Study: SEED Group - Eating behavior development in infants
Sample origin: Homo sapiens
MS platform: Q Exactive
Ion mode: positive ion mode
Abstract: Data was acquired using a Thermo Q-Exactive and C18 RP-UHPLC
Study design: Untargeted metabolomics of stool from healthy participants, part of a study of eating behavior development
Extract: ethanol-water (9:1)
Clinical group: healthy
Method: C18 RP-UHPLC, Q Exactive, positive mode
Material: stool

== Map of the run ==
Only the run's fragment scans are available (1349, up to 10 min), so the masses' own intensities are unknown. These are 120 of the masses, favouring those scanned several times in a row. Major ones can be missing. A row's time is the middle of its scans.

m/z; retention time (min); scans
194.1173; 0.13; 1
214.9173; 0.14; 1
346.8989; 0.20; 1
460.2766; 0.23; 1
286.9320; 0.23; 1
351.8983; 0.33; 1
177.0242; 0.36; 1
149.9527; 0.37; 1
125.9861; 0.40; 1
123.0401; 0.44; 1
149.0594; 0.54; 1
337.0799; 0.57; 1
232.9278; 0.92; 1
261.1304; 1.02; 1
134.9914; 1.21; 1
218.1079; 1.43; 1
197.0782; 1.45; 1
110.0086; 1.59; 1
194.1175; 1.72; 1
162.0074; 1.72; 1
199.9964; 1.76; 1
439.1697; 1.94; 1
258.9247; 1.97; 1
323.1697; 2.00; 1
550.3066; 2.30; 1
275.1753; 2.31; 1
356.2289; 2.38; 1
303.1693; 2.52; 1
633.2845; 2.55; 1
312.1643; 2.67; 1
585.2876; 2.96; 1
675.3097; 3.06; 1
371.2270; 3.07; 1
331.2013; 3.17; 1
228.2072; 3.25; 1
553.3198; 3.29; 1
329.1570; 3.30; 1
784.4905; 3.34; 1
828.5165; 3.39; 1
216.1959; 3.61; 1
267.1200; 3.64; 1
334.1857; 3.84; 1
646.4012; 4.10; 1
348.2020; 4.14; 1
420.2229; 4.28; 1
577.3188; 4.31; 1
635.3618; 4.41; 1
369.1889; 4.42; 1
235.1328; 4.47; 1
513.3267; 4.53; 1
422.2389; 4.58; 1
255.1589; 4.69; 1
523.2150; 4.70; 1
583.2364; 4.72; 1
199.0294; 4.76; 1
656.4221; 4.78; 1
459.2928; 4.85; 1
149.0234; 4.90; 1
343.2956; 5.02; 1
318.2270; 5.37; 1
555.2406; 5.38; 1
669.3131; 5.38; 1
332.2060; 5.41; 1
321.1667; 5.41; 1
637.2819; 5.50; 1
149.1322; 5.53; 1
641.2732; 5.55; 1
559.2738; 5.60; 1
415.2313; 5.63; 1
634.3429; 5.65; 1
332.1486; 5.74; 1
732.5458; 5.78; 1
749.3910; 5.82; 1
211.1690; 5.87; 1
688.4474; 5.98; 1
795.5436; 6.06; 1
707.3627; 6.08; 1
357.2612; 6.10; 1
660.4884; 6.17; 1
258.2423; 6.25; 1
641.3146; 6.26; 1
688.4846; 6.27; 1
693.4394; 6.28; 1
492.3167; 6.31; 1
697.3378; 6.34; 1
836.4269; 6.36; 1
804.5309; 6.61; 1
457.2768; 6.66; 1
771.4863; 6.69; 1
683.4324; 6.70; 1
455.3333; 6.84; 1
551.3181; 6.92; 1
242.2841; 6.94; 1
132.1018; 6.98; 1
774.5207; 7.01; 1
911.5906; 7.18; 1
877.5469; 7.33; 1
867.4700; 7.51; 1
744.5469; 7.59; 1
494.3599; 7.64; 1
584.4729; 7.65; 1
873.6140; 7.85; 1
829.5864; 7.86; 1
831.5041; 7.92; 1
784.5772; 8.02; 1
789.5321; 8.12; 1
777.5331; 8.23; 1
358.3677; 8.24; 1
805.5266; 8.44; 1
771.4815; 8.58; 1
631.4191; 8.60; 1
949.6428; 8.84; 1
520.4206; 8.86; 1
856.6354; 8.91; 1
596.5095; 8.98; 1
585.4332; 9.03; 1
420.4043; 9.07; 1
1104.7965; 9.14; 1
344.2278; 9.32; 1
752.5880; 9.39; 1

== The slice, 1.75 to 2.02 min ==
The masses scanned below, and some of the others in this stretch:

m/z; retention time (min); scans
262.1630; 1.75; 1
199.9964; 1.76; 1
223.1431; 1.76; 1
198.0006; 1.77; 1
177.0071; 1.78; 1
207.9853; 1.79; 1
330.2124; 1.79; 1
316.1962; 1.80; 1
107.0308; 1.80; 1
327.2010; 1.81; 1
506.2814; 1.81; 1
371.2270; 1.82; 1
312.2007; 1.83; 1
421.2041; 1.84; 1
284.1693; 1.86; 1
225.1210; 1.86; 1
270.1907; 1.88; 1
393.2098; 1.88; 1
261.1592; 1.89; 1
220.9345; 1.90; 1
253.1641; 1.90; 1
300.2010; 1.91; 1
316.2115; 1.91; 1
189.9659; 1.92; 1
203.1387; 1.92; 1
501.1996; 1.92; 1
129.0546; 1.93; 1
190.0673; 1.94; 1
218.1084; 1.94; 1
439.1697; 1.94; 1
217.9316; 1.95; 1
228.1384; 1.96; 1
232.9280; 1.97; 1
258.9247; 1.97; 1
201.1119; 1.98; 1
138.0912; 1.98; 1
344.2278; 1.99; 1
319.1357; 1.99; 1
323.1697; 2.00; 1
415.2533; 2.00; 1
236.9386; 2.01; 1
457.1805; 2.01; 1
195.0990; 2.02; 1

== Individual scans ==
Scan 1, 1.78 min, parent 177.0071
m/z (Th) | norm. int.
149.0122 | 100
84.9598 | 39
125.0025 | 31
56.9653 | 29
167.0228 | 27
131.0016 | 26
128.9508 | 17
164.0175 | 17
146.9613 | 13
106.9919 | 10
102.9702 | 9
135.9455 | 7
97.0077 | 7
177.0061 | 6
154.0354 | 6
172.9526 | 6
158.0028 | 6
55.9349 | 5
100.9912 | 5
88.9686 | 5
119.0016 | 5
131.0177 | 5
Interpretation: Reads as calcium adduct ion (CaC4H9O5+).

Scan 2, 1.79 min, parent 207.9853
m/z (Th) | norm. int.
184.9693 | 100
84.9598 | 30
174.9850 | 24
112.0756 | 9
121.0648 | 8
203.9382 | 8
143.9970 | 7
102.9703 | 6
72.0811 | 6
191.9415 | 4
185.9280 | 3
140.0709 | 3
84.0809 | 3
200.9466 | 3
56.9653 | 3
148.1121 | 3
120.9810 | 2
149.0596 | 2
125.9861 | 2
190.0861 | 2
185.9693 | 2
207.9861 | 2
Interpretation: Reads as calcium adduct ion (CaC6H6N3OS+).

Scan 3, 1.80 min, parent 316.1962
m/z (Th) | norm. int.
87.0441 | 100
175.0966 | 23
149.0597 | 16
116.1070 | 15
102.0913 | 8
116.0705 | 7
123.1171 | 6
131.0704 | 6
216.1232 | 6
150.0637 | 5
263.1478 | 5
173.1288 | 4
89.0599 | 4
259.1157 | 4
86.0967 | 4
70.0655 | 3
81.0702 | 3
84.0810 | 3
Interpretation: By mass alone: 123.1171 C9H15+, 116.1070 C6H14NO+, 116.0705 C5H10NO2+, 102.0913 C5H12NO+, 87.0441 C4H7O2+.

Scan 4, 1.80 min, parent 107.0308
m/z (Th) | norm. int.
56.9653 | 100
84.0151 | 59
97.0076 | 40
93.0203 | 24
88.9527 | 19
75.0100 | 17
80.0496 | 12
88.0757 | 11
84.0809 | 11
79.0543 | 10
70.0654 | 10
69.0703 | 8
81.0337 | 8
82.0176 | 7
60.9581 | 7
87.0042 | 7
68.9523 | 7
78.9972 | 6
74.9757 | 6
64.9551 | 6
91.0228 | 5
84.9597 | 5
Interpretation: Unassigned.

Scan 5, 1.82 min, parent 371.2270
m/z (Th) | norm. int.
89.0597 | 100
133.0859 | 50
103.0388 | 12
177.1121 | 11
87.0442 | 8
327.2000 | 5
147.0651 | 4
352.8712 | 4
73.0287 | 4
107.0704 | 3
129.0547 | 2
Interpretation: Likely Octaethylene glycol, OCCOCCOCCOCCOCCOCCOCCOCCO (C16H34O9, [M+H]+). Class: Organooxygen compounds.
Candidates for C16H34O9 [M+H]+, with the chance of each:
  Octaethylene glycol, OCCOCCOCCOCCOCCOCCOCCOCCO: 0.90
  something else: 0.10

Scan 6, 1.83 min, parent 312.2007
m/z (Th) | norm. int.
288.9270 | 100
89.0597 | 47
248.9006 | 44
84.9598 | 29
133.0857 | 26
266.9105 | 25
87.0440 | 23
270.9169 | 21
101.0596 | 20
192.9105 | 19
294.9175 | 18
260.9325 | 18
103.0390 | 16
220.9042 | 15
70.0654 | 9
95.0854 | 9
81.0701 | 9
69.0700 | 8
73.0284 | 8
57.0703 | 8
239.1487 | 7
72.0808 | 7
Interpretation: Tentative composition C13H30NO7+. Some main peaks are unassigned, so the spectrum may be mixed.

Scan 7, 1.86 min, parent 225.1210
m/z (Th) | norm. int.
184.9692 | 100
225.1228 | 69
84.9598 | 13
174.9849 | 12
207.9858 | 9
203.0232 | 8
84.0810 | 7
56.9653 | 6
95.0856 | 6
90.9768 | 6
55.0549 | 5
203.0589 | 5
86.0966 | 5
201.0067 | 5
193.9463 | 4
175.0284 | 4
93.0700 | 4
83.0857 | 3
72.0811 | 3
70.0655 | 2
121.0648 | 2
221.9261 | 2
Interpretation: By mass alone: 95.0856 C7H11+, 84.0810 C5H10N+, 55.0549 C4H7+.

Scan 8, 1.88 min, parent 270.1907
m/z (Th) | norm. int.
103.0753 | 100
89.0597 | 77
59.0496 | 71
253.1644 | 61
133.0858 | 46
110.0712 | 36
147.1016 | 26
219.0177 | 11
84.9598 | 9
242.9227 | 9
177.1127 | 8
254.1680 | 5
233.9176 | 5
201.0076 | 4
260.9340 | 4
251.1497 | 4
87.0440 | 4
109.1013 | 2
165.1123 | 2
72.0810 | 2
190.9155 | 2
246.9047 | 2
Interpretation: Best structure, with high confidence: 2,5,8,11,14-Pentaoxahexadecan-16-ol, COCCOCCOCCOCCOCCO (C11H24O6, [M+NH4]+). Class: Organooxygen compounds.
Candidates for C11H24O6 [M+NH4]+, with the chance of each:
  2,5,8,11,14-Pentaoxahexadecan-16-ol, COCCOCCOCCOCCOCCO: 0.91
  something else: 0.09

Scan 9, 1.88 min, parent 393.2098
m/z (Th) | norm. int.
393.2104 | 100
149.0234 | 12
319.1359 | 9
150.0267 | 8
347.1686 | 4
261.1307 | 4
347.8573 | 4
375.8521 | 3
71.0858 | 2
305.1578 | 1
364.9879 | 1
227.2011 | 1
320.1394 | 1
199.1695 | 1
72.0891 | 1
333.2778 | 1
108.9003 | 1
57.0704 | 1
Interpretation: Elutes with scan 5, and the two masses fit one molecule, C16H34O9, as [M+H]+ there and [M+Na]+ here. The ion is then C16H34NaO9+.

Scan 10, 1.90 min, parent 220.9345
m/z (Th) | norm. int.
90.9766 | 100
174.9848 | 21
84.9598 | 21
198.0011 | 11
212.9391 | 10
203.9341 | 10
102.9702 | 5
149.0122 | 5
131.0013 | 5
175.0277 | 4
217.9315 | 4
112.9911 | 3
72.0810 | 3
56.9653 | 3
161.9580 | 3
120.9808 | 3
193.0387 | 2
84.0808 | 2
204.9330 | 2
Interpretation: Likely inorganic or metal-containing ion.

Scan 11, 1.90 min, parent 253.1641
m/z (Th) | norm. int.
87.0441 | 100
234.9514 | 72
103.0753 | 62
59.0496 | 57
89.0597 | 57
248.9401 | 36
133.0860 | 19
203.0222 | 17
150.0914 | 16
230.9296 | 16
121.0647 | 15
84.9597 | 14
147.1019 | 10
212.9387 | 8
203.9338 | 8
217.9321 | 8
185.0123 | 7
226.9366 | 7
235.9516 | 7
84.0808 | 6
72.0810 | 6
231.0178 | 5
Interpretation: Comes out with scan 8, and together they fit one molecule, C11H24O6, as [M+NH4]+ there and [M+H]+ here. [M+H]+ of C11H24O6; best candidate, uncertain: 2,5,8,11,14-Pentaoxahexadecan-16-ol, COCCOCCOCCOCCOCCO.
Candidates for C11H24O6 [M+H]+, with the chance of each:
  2,5,8,11,14-Pentaoxahexadecan-16-ol, COCCOCCOCCOCCOCCO: 0.55
  something else: 0.45

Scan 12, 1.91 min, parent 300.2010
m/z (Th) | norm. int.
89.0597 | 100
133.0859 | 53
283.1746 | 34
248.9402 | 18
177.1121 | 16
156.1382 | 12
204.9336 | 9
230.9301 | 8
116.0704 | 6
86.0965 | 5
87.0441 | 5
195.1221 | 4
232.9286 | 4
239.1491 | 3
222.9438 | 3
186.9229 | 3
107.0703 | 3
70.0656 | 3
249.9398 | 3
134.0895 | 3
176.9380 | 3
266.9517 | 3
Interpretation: Precursor loses NH3 to 283.1746. [M+NH4]+ of C12H26O7; best candidate, uncertain: Hexaethylene glycol, OCCOCCOCCOCCOCCOCCO. Class: Organooxygen compounds.
Candidates for C12H26O7 [M+NH4]+, with the chance of each:
  Hexaethylene glycol, OCCOCCOCCOCCOCCOCCO: 0.68
  something else: 0.32

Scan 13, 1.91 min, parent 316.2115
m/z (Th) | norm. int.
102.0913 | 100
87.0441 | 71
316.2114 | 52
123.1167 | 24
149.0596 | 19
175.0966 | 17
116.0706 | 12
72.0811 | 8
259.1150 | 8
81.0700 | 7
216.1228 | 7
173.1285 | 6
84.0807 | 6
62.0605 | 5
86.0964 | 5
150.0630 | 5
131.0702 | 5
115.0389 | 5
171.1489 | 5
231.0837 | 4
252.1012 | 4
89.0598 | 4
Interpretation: Ion C16H30NO5+, likely [M+H]+ of C16H29NO5; structure open.
Candidates for C16H29NO5 [M+H]+, with the chance of each:
  COC(=O)CCC(=O)OCCN1C(C)(C)CC(O)CC1(C)C: 0.22
  CC1(C)CC(OC(=O)CCCC(=O)O)CC(C)(C)N1CCO (in silico): 0.09
  C=C(CC(=O)OC)OOCCN1C(C)(C)CC(O)CC1(C)C: 0.06
  something else: 0.63

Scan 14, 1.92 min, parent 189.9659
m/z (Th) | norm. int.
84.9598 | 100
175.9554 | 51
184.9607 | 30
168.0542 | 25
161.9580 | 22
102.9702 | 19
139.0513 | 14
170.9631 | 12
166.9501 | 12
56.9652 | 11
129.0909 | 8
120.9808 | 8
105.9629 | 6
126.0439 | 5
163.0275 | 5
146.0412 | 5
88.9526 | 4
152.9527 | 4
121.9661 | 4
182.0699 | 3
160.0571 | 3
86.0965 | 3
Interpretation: Likely inorganic or metal-containing ion.

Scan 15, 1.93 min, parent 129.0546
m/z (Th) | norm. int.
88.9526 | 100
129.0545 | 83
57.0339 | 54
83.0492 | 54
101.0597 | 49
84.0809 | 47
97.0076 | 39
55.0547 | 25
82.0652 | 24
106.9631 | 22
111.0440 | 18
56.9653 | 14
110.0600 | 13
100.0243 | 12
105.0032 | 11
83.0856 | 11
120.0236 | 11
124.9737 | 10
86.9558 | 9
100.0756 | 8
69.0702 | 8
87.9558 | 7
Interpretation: Precursor loses H2O to 111.0440, CO to 101.0597, CH2O2 to 83.0492, C2H2O3 to 55.0547. By mass alone: 111.0440 C6H7O2+, 101.0597 C5H9O2+, 83.0492 C5H7O+, 57.0339 C3H5O+, 55.0547 C4H7+.

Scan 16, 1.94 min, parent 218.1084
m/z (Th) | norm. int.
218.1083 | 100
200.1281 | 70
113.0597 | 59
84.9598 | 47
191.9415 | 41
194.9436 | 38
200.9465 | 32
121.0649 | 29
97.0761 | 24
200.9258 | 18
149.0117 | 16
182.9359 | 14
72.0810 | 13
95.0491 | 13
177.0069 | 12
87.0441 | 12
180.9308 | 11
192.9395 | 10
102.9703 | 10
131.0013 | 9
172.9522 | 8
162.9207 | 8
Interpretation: By mass alone: 97.0761 C5H9N2+.

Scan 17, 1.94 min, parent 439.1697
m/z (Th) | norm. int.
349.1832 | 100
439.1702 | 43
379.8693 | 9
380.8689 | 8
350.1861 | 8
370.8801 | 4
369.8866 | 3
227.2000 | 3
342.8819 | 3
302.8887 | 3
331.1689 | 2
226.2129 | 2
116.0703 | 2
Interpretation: Tentative composition C16H33NaO10P+. Another ion of the same compound would help confirm this.

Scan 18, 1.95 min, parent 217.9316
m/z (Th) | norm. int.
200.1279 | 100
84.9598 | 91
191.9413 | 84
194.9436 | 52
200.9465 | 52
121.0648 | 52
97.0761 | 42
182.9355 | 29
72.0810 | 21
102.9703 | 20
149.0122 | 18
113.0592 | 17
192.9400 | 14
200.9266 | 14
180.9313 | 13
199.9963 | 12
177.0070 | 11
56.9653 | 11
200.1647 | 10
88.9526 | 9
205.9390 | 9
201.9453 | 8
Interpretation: Likely inorganic or metal-containing ion.

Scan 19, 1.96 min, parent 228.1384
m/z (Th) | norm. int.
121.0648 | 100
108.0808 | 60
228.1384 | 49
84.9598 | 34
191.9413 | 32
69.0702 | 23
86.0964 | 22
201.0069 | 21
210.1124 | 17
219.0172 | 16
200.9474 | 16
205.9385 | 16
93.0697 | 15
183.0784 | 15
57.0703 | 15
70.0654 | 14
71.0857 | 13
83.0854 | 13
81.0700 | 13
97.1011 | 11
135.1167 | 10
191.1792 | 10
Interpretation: Ion C15H18NO+, likely [M+H]+ of C15H17NO; structure open.

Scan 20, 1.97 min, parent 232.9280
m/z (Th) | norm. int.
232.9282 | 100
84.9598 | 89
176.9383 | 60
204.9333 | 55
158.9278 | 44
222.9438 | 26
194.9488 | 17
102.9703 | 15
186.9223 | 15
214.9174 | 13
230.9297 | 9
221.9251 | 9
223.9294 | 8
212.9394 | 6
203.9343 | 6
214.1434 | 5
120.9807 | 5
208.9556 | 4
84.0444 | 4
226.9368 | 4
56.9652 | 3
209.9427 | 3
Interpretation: Likely inorganic or metal-containing ion.

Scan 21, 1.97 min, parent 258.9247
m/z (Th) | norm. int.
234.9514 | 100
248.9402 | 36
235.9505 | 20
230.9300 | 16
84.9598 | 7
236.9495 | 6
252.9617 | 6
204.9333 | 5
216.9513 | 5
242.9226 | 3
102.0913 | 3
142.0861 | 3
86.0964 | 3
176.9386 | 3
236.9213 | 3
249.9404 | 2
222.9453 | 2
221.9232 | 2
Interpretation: Likely inorganic or metal-containing ion.

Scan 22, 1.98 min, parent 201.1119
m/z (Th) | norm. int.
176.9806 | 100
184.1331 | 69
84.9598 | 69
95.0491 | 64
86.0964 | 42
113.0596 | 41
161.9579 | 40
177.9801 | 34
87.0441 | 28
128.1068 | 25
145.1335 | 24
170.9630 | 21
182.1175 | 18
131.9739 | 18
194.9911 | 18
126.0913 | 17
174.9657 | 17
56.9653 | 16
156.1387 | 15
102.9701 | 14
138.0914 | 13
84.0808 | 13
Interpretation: By mass alone: 138.0914 C8H12NO+, 126.0913 C7H12NO+, 113.0596 C6H9O2+, 95.0491 C6H7O+, 87.0441 C4H7O2+.

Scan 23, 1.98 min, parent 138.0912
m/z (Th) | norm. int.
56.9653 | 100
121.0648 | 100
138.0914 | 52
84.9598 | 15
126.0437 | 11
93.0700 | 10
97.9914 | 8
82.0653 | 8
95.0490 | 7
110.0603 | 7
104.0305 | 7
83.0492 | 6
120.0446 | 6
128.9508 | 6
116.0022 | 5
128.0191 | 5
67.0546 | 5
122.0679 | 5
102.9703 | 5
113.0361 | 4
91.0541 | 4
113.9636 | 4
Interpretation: Precursor loses NH3 to 121.0648. The ion is C8H12NO+.

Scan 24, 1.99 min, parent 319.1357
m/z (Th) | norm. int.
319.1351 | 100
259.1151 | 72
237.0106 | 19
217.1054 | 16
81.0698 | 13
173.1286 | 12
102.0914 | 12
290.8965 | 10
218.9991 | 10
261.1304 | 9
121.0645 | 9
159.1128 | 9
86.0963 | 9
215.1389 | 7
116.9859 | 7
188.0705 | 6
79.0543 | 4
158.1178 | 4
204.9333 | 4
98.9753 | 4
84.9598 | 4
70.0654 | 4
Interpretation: Precursor loses C2H4O2 to 259.1151. By mass alone: 159.1128 C7H15N2O2+, 102.0914 C5H12NO+, 86.0963 C5H12N+, 81.0698 C6H9+, 79.0543 C6H7+.

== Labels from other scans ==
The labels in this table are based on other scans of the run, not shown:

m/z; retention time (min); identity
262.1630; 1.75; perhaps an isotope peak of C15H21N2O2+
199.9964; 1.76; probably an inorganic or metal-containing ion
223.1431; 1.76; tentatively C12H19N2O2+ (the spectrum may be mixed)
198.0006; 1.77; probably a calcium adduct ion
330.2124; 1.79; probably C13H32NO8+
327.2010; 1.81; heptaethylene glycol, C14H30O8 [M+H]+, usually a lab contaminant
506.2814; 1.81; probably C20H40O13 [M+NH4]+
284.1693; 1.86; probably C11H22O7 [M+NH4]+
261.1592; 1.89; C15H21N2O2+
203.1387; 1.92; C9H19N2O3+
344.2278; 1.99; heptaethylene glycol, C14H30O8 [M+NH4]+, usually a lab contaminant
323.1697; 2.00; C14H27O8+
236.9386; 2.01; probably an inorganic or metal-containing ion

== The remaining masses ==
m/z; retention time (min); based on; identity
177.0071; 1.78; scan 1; probably a calcium adduct ion
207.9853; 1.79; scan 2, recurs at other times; probably a calcium adduct ion (perhaps background, or a peak's tail)
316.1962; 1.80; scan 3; unknown
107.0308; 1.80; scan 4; unknown
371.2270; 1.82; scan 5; likely Octaethylene glycol, C16H34O9 [M+H]+, usually a lab contaminant
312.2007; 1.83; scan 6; tentatively C13H30NO7+ (the spectrum may be mixed)
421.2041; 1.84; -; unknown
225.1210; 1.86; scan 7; unknown
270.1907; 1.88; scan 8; 2,5,8,11,14-Pentaoxahexadecan-16-ol, C11H24O6 [M+NH4]+, usually a lab contaminant
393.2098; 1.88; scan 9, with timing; probably [M+Na]+ of the molecule that gives 371.2270 (likely Octaethylene glycol), usually a lab contaminant
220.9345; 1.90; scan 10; probably an inorganic or metal-containing ion
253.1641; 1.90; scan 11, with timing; probably [M+H]+ of the molecule that gives 270.1907 (2,5,8,11,14-Pentaoxahexadecan-16-ol), usually a lab contaminant
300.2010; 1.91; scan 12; tentatively Hexaethylene glycol, C12H26O7 [M+NH4]+, usually a lab contaminant
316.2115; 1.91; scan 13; probably C16H29NO5 [M+H]+
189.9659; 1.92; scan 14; probably an inorganic or metal-containing ion
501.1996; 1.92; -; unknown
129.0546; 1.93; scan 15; unknown
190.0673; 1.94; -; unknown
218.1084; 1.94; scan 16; unknown
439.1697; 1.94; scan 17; tentatively C16H33NaO10P+
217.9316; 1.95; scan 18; probably an inorganic or metal-containing ion
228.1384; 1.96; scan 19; probably C15H17NO [M+H]+
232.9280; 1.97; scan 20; probably an inorganic or metal-containing ion
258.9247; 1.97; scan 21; probably an inorganic or metal-containing ion
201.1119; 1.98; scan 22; unknown
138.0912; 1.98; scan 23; probably C8H12NO+
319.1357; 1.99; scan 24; unknown
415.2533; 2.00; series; probably a PEG-type polymer or detergent, one of a series 44.026 Da apart in neutral mass
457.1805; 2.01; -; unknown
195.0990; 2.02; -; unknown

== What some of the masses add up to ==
- At 1.82 min, 2 masses probably come from one molecule, likely Octaethylene glycol (C16H34O9), usually a lab contaminant: 371.2270 [M+H]+ and 393.2098 [M+Na]+.
- At 1.88 min, 2 masses probably come from one molecule, 2,5,8,11,14-Pentaoxahexadecan-16-ol (C11H24O6), usually a lab contaminant: 270.1907 [M+NH4]+ and 253.1641 [M+H]+.